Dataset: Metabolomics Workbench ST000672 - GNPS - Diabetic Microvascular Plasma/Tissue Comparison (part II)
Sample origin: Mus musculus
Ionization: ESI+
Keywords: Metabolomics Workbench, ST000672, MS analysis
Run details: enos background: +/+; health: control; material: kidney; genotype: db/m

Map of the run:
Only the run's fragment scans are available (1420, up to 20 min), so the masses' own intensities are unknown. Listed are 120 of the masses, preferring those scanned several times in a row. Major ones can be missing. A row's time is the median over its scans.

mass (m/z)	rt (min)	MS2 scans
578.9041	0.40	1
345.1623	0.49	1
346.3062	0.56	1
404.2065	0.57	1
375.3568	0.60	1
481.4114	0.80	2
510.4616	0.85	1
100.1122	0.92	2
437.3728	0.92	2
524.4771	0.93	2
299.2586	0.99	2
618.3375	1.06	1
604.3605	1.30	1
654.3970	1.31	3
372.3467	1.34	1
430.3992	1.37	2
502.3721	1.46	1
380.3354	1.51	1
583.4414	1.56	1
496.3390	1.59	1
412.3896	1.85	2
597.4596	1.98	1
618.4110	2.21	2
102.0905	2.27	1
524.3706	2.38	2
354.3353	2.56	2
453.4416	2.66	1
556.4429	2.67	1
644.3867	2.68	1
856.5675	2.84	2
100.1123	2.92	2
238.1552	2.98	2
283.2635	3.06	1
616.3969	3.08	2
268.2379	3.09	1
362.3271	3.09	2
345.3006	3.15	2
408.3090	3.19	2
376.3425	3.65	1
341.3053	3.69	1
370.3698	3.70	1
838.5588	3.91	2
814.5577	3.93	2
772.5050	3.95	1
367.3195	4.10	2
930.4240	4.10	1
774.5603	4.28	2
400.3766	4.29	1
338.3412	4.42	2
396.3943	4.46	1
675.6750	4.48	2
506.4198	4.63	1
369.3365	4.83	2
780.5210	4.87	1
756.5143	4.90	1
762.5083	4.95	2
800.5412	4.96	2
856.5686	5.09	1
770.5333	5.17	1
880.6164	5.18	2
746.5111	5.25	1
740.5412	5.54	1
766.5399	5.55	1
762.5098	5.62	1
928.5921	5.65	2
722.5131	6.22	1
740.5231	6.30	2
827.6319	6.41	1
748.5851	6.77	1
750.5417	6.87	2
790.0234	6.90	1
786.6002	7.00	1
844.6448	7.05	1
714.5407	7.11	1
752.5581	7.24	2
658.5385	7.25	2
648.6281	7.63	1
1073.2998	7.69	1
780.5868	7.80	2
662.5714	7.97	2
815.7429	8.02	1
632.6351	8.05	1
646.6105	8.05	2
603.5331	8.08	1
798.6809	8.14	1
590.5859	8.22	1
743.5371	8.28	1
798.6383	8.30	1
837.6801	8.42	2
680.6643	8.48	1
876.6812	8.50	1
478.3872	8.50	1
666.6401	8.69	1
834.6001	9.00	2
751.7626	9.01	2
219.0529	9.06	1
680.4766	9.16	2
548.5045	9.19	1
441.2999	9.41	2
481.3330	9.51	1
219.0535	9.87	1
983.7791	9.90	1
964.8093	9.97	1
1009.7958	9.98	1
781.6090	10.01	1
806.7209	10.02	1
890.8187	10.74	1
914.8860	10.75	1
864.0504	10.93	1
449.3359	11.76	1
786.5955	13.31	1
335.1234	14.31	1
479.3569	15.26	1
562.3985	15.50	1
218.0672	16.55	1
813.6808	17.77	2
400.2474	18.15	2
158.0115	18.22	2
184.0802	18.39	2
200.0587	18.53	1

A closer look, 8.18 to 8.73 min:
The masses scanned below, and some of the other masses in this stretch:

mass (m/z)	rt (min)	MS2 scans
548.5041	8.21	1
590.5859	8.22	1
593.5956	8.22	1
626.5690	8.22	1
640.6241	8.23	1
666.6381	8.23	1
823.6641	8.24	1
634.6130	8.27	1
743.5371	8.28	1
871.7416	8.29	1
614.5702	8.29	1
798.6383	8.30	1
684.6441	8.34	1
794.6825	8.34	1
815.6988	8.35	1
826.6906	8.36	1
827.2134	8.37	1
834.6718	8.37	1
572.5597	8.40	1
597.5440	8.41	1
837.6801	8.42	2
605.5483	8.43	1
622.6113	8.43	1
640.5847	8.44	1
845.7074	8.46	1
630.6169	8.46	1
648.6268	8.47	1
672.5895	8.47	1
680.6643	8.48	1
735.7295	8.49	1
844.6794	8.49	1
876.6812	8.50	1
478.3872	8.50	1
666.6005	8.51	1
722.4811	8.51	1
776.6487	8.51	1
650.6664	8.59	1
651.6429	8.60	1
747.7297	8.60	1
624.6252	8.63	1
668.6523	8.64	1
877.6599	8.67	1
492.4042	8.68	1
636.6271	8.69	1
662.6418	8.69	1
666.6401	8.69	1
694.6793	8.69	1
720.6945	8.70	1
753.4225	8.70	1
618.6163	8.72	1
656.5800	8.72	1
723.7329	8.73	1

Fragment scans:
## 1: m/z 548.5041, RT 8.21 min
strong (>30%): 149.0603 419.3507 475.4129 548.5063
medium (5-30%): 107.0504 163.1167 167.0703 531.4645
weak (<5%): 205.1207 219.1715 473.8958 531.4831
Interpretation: Likely Irganox 1076, CCCCCCCCCCCCCCCCCCOC(=O)CCc1cc(C(C)(C)C)c(O)c(C(C)(C)C)c1 or a close isomer (C35H62O3, [M+NH4]+). Class: Fatty Acyls.
Fragment ions: 107.0504: C7H7O+ | 149.0603: C9H9O2+ | 167.0703: C9H11O3+ | 419.3507: C27H47O3+ | 475.4129: C31H55O3+ (C4H11N lost) | 548.5063: precursor
Possible structures for C35H62O3 [M+NH4]+ (probability): Irganox 1076, CCCCCCCCCCCCCCCCCCOC(=O)CCc1cc(C(C)(C)C)c(O)c(C(C)(C)C)c1 39% | octadecyl 3-(2,3-ditert-butyl-4-hydroxyphenyl)propanoate, CCCCCCCCCCCCCCCCCCOC(=O)CCc1ccc(O)c(C(C)(C)C)c1C(C)(C)C 3% | other 58%

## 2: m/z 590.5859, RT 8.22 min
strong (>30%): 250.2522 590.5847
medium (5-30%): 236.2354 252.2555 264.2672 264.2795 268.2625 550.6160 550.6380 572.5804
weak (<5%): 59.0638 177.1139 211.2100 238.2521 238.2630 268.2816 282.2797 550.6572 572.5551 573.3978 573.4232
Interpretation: Cer 39:1;O2, C39H77NO3, [M+H-H2O]+; ceramide by its class-specific fragments.
Fragment ions: 238.2521: C16H32N+ | 250.2522: C17H32N+ | 268.2625: C17H34NO+ | 282.2797: C18H36NO+ | 572.5804: C39H74NO+ (H2O lost) | 590.5847: precursor

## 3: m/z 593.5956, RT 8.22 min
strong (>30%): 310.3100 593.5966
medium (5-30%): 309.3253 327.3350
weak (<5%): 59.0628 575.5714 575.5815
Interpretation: Likely CCCCCCCCCCCCCCCCCC(=O)NCCNC(=O)CCCCCCCCCCCCCCCCC or a close isomer (C38H76N2O2, [M+H]+). Class: Fatty Acyls.
Fragment ions: 309.3253: C20H41N2+ | 310.3100: C20H40NO+ | 593.5966: precursor

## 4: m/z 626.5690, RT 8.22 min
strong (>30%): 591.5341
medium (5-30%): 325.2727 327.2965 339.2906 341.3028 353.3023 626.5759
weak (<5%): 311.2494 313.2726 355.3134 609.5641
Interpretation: Ion C38H76NO5+, likely [M+NH4]+ of C38H72O5; structure open. Class: Glycerolipids.
Fragment ions: 313.2726: C19H37O3+ | 325.2727: C20H37O3+ | 339.2906: C21H39O3+ | 591.5341: C38H71O4+ (H2O + NH3 lost) | 626.5759: precursor

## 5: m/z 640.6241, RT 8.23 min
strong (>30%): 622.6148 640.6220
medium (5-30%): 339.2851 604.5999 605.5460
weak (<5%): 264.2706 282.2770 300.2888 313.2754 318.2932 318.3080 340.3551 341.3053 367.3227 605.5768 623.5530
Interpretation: Tentatively the lipid Cer 40:0;O3 (C40H81NO4, [M+H]+).
Fragment ions: 264.2706: C18H34N+ | 300.2888: C18H38NO2+ | 313.2754: C19H37O3+ | 341.3053: C21H41O3+ | 622.6148: C40H80NO3+ (H2O lost) | 640.6220: precursor

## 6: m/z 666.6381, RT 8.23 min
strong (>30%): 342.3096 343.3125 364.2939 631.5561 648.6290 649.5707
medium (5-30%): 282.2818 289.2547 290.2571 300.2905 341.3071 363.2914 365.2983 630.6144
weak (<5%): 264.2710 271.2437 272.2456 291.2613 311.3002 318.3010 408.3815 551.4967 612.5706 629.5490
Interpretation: Tentative composition C42H84NO4+.

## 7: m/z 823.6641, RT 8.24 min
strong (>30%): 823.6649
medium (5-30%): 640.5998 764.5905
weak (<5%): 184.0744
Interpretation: Ion C46H93N2NaO6P+, likely [M+Na]+ of C46H93N2O6P; structure open.
Fragment ions: 764.5905: C43H84NNaO6P+ (C3H9N lost) | 823.6649: precursor

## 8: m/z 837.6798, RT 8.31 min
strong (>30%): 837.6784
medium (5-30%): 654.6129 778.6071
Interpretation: Lipid SM 42:1;O2 (C47H95N2O6P, [M+Na]+); chains and positions are not fixed.
Fragment ions: 778.6071: C44H86NNaO6P+ (C3H9N lost) | 837.6784: precursor

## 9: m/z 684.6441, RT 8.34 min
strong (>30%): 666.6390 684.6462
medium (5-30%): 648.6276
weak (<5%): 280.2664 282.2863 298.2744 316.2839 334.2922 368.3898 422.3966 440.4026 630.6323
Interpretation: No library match. Tentative formulas, best first: C42H86NO5+ 0.30. Precursor loses H2O to 666.6390, 2 H2O to 648.6276.

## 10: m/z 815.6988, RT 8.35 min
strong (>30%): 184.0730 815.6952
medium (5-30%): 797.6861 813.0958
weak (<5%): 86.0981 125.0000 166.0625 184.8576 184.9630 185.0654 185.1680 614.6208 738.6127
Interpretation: Elutes with scan 8, and together they fit one molecule, C47H95N2O6P, as [M+Na]+ there and [M+H]+ here. Fragments are those of a sphingomyelin. Mass fits SM 42:1;O2, C47H95N2O6P, as [M+H]+.
Fragment ions: 125.0000: C2H6O4P+ | 797.6861: C47H94N2O5P+ (H2O lost) | 815.6952: precursor

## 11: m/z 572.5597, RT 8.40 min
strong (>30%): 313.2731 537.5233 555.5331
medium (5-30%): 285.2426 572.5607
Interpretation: Tentative composition C35H74NO4+.
Fragment ions: 285.2426: C17H33O3+ | 313.2731: C19H37O3+ | 537.5233: C35H69O3+ (H2O + NH3 lost) | 555.5331: C35H71O4+ (NH3 lost) | 572.5607: precursor

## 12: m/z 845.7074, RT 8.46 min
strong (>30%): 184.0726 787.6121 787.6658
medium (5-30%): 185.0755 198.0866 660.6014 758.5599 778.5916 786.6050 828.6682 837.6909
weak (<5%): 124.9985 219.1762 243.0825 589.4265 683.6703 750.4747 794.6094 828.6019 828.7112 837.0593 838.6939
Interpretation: Ion C48H98N2O7P+, likely [M+NH4]+ of C48H94NO7P; structure open.
Fragment ions: 589.4265: C32H62O7P+ | 787.6658: C45H92N2O6P+ (C3H6O lost)

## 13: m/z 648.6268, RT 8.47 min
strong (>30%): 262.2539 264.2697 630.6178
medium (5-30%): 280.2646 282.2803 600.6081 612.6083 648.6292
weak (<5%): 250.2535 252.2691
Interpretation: Cer 42:2;O2, C42H81NO3, [M+H]+; ceramide by its class-specific fragments.
Fragment ions: 252.2691: C17H34N+ | 262.2539: C18H32N+ | 264.2697: C18H34N+ | 280.2646: C18H34NO+ | 282.2803: C18H36NO+ | 600.6081: C41H78NO+ (CH4O2 lost) | 612.6083: C42H78NO+ (2 H2O lost) | 630.6178: C42H80NO2+ (H2O lost) | 648.6292: precursor

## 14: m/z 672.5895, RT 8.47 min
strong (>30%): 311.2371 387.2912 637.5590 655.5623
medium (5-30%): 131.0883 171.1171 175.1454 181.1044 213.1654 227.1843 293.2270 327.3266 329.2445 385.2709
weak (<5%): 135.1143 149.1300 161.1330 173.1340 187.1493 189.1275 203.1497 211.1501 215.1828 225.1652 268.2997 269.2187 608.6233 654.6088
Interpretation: The ion is C43H78NO4+. Class: Glycerolipids.
Fragment ions: 161.1330: C12H17+ | 171.1171: C13H15+ | 211.1501: C16H19+ | 213.1654: C16H21+ | 225.1652: C17H21+ | 268.2997: C18H38N+ | 293.2270: C22H29+ | 311.2371: C22H31O+ | 327.3266: C21H43O2+ | 387.2912: C25H39O3+ | 637.5590: C43H73O3+ (H2O + NH3 lost)

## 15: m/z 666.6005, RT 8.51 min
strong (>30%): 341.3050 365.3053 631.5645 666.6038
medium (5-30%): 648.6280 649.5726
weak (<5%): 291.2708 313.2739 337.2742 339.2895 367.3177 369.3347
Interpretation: [M+NH4]+ of DG 18:0_20:2, C41H76O5 (rule-based lipid annotation).
Fragment ions: 341.3050: C21H41O3+ | 365.3053: C23H41O3+ | 369.3347: C23H45O3+ | 631.5645: C41H75O4+ (H2O + NH3 lost) | 666.6038: precursor

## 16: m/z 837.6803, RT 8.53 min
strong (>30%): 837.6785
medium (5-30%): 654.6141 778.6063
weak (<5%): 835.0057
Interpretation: Lipid SM 42:1;O2 (C47H95N2O6P, [M+Na]+); chains and positions are not fixed.
Fragment ions: 778.6063: C44H86NNaO6P+ (C3H9N lost) | 837.6785: precursor

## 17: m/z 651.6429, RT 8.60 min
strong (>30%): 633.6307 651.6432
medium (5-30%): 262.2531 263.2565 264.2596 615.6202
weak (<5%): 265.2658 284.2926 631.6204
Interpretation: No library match. Tentative formulas, best first: C46H83O+ 0.76; C41H83N2O3+ 0.23. The first would be C46H82O as [M+H]+.

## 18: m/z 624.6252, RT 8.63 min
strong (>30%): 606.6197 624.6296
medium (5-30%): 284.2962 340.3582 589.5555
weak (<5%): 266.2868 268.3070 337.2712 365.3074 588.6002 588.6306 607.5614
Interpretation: Tentatively the lipid Cer 40:0;O2 (C40H81NO3, [M+H]+).
Fragment ions: 266.2868: C18H36N+ | 284.2962: C18H38NO+ | 340.3582: C22H46NO+ | 606.6197: C40H80NO2+ (H2O lost) | 624.6296: precursor

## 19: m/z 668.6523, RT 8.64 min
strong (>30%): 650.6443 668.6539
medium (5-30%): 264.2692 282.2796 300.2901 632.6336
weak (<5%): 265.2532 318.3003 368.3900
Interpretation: Ion C42H86NO4+, likely [M+H]+ of C42H85NO4; structure open. Class: Sphingolipids.
Fragment ions: 264.2692: C18H34N+ | 282.2796: C18H36NO+ | 300.2901: C18H38NO2+ | 318.3003: C18H40NO3+ | 368.3900: C24H50NO+ | 632.6336: C42H82NO2+ (2 H2O lost) | 650.6443: C42H84NO3+ (H2O lost) | 668.6539: precursor

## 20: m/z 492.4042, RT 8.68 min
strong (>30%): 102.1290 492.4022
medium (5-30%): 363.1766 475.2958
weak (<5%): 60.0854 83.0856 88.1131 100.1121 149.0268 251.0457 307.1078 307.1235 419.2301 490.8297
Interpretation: Tentative composition C30H54NO4+. The call may need more than this one scan.

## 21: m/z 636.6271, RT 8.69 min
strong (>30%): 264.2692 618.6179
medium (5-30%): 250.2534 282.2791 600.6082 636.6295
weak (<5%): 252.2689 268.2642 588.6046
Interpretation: ceramide; Cer 41:1;O2; C41H81NO3; [M+H]+.
Fragment ions: 250.2534: C17H32N+ | 252.2689: C17H34N+ | 264.2692: C18H34N+ | 282.2791: C18H36NO+ | 600.6082: C41H78NO+ (2 H2O lost) | 618.6179: C41H80NO2+ (H2O lost) | 636.6295: precursor

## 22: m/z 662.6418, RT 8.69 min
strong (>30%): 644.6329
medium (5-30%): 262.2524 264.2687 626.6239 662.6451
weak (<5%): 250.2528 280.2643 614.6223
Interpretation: Ion C43H84NO3+, likely [M+H]+ of C43H83NO3; structure open.
Fragment ions: 262.2524: C18H32N+ | 264.2687: C18H34N+ | 626.6239: C43H80NO+ (2 H2O lost) | 644.6329: C43H82NO2+ (H2O lost) | 662.6451: precursor

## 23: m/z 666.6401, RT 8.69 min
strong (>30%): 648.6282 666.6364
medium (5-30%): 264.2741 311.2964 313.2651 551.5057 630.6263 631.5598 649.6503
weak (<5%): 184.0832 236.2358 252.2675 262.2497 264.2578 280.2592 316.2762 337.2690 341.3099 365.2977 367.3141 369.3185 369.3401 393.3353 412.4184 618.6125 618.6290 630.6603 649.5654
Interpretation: Likely the lipid Cer 42:1;O3 (C42H83NO4, [M+H]+).
Fragment ions: 311.2964: C20H39O2+ | 412.4184: C26H54NO2+ | 551.5057: C35H67O4+ | 648.6282: C42H82NO3+ (H2O lost) | 666.6364: precursor

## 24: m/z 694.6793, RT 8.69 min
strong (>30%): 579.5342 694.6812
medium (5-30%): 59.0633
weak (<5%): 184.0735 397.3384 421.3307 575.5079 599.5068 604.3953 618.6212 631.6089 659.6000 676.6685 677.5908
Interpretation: Reads as inorganic or metal-containing ion. This scan alone may not settle the call.

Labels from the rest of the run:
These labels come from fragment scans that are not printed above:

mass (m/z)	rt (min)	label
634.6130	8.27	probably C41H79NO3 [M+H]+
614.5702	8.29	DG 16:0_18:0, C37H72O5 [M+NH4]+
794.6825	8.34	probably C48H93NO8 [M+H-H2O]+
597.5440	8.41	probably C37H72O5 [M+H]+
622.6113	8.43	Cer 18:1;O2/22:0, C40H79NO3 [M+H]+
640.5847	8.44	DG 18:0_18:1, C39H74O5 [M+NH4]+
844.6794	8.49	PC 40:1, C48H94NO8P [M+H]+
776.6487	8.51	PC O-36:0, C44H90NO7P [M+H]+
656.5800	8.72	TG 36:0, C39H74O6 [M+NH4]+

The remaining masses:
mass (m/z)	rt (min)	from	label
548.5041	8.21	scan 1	likely Irganox 1076 or an isomer, C35H62O3 [M+NH4]+, usually a lab contaminant
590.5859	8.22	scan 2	Cer 39:1;O2, C39H77NO3 [M+H-H2O]+
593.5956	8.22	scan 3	likely CCCCCCCCCCCCCCCCCC(=O)NCCNC(=O)CCCCCCCCCCCCCCCCC or an isomer, C38H76N2O2 [M+H]+, usually a lab contaminant
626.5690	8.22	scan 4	probably C38H72O5 [M+NH4]+
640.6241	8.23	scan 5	tentatively Cer 40:0;O3, C40H81NO4 [M+H]+
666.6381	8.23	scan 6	tentatively C42H84NO4+
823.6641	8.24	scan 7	probably C46H93N2O6P [M+Na]+
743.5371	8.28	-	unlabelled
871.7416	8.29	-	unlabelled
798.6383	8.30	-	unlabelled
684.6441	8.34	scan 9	unlabelled
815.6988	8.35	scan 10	SM 42:1;O2, C47H95N2O6P [M+H]+
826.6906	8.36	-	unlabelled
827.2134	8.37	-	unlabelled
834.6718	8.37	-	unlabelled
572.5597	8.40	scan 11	tentatively C35H74NO4+
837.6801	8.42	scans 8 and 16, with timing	probably [M+Na]+ of the molecule that gives 815.6988 (SM 42:1;O2)
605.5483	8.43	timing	probably [M+H-H2O]+ of the molecule that gives 640.5847 (DG 18:0_18:1)
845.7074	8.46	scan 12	probably C48H94NO7P [M+NH4]+
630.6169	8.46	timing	probably [M+H-H2O]+ of the molecule that gives 648.6268 (Cer 42:2;O2)
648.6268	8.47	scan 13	Cer 42:2;O2, C42H81NO3 [M+H]+
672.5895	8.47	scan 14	C43H78NO4+
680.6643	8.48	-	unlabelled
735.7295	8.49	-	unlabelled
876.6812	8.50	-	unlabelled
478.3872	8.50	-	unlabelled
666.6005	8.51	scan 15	DG 18:0_20:2, C41H76O5 [M+NH4]+
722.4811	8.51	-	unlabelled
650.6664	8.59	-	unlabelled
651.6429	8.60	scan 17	unlabelled
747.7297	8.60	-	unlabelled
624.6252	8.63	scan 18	tentatively Cer 40:0;O2, C40H81NO3 [M+H]+
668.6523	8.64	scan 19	probably C42H85NO4 [M+H]+
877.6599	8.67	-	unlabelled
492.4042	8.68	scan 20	tentatively C30H54NO4+
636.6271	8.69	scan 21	Cer 41:1;O2, C41H81NO3 [M+H]+
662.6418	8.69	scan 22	probably C43H83NO3 [M+H]+
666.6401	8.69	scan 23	likely Cer 42:1;O3, C42H83NO4 [M+H]+
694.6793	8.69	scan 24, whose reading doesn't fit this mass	unlabelled
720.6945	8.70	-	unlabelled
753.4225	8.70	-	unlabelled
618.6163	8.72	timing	probably [M+H-H2O]+ of the molecule that gives 636.6271 (Cer 41:1;O2)
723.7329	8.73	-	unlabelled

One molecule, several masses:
- At 8.35 min, 2 masses probably come from one molecule, SM 42:1;O2 (C47H95N2O6P): 815.6988 [M+H]+ and 837.6801 [M+Na]+.
- At 8.44 min, 2 masses probably come from one molecule, DG 18:0_18:1 (C39H74O5): 640.5847 [M+NH4]+ and 605.5483 [M+H-H2O]+.
- At 8.47 min, 2 masses probably come from one molecule, Cer 42:2;O2 (C42H81NO3): 648.6268 [M+H]+ and 630.6169 [M+H-H2O]+.
- At 8.69 min, 2 masses probably come from one molecule, Cer 41:1;O2 (C41H81NO3): 636.6271 [M+H]+ and 618.6163 [M+H-H2O]+.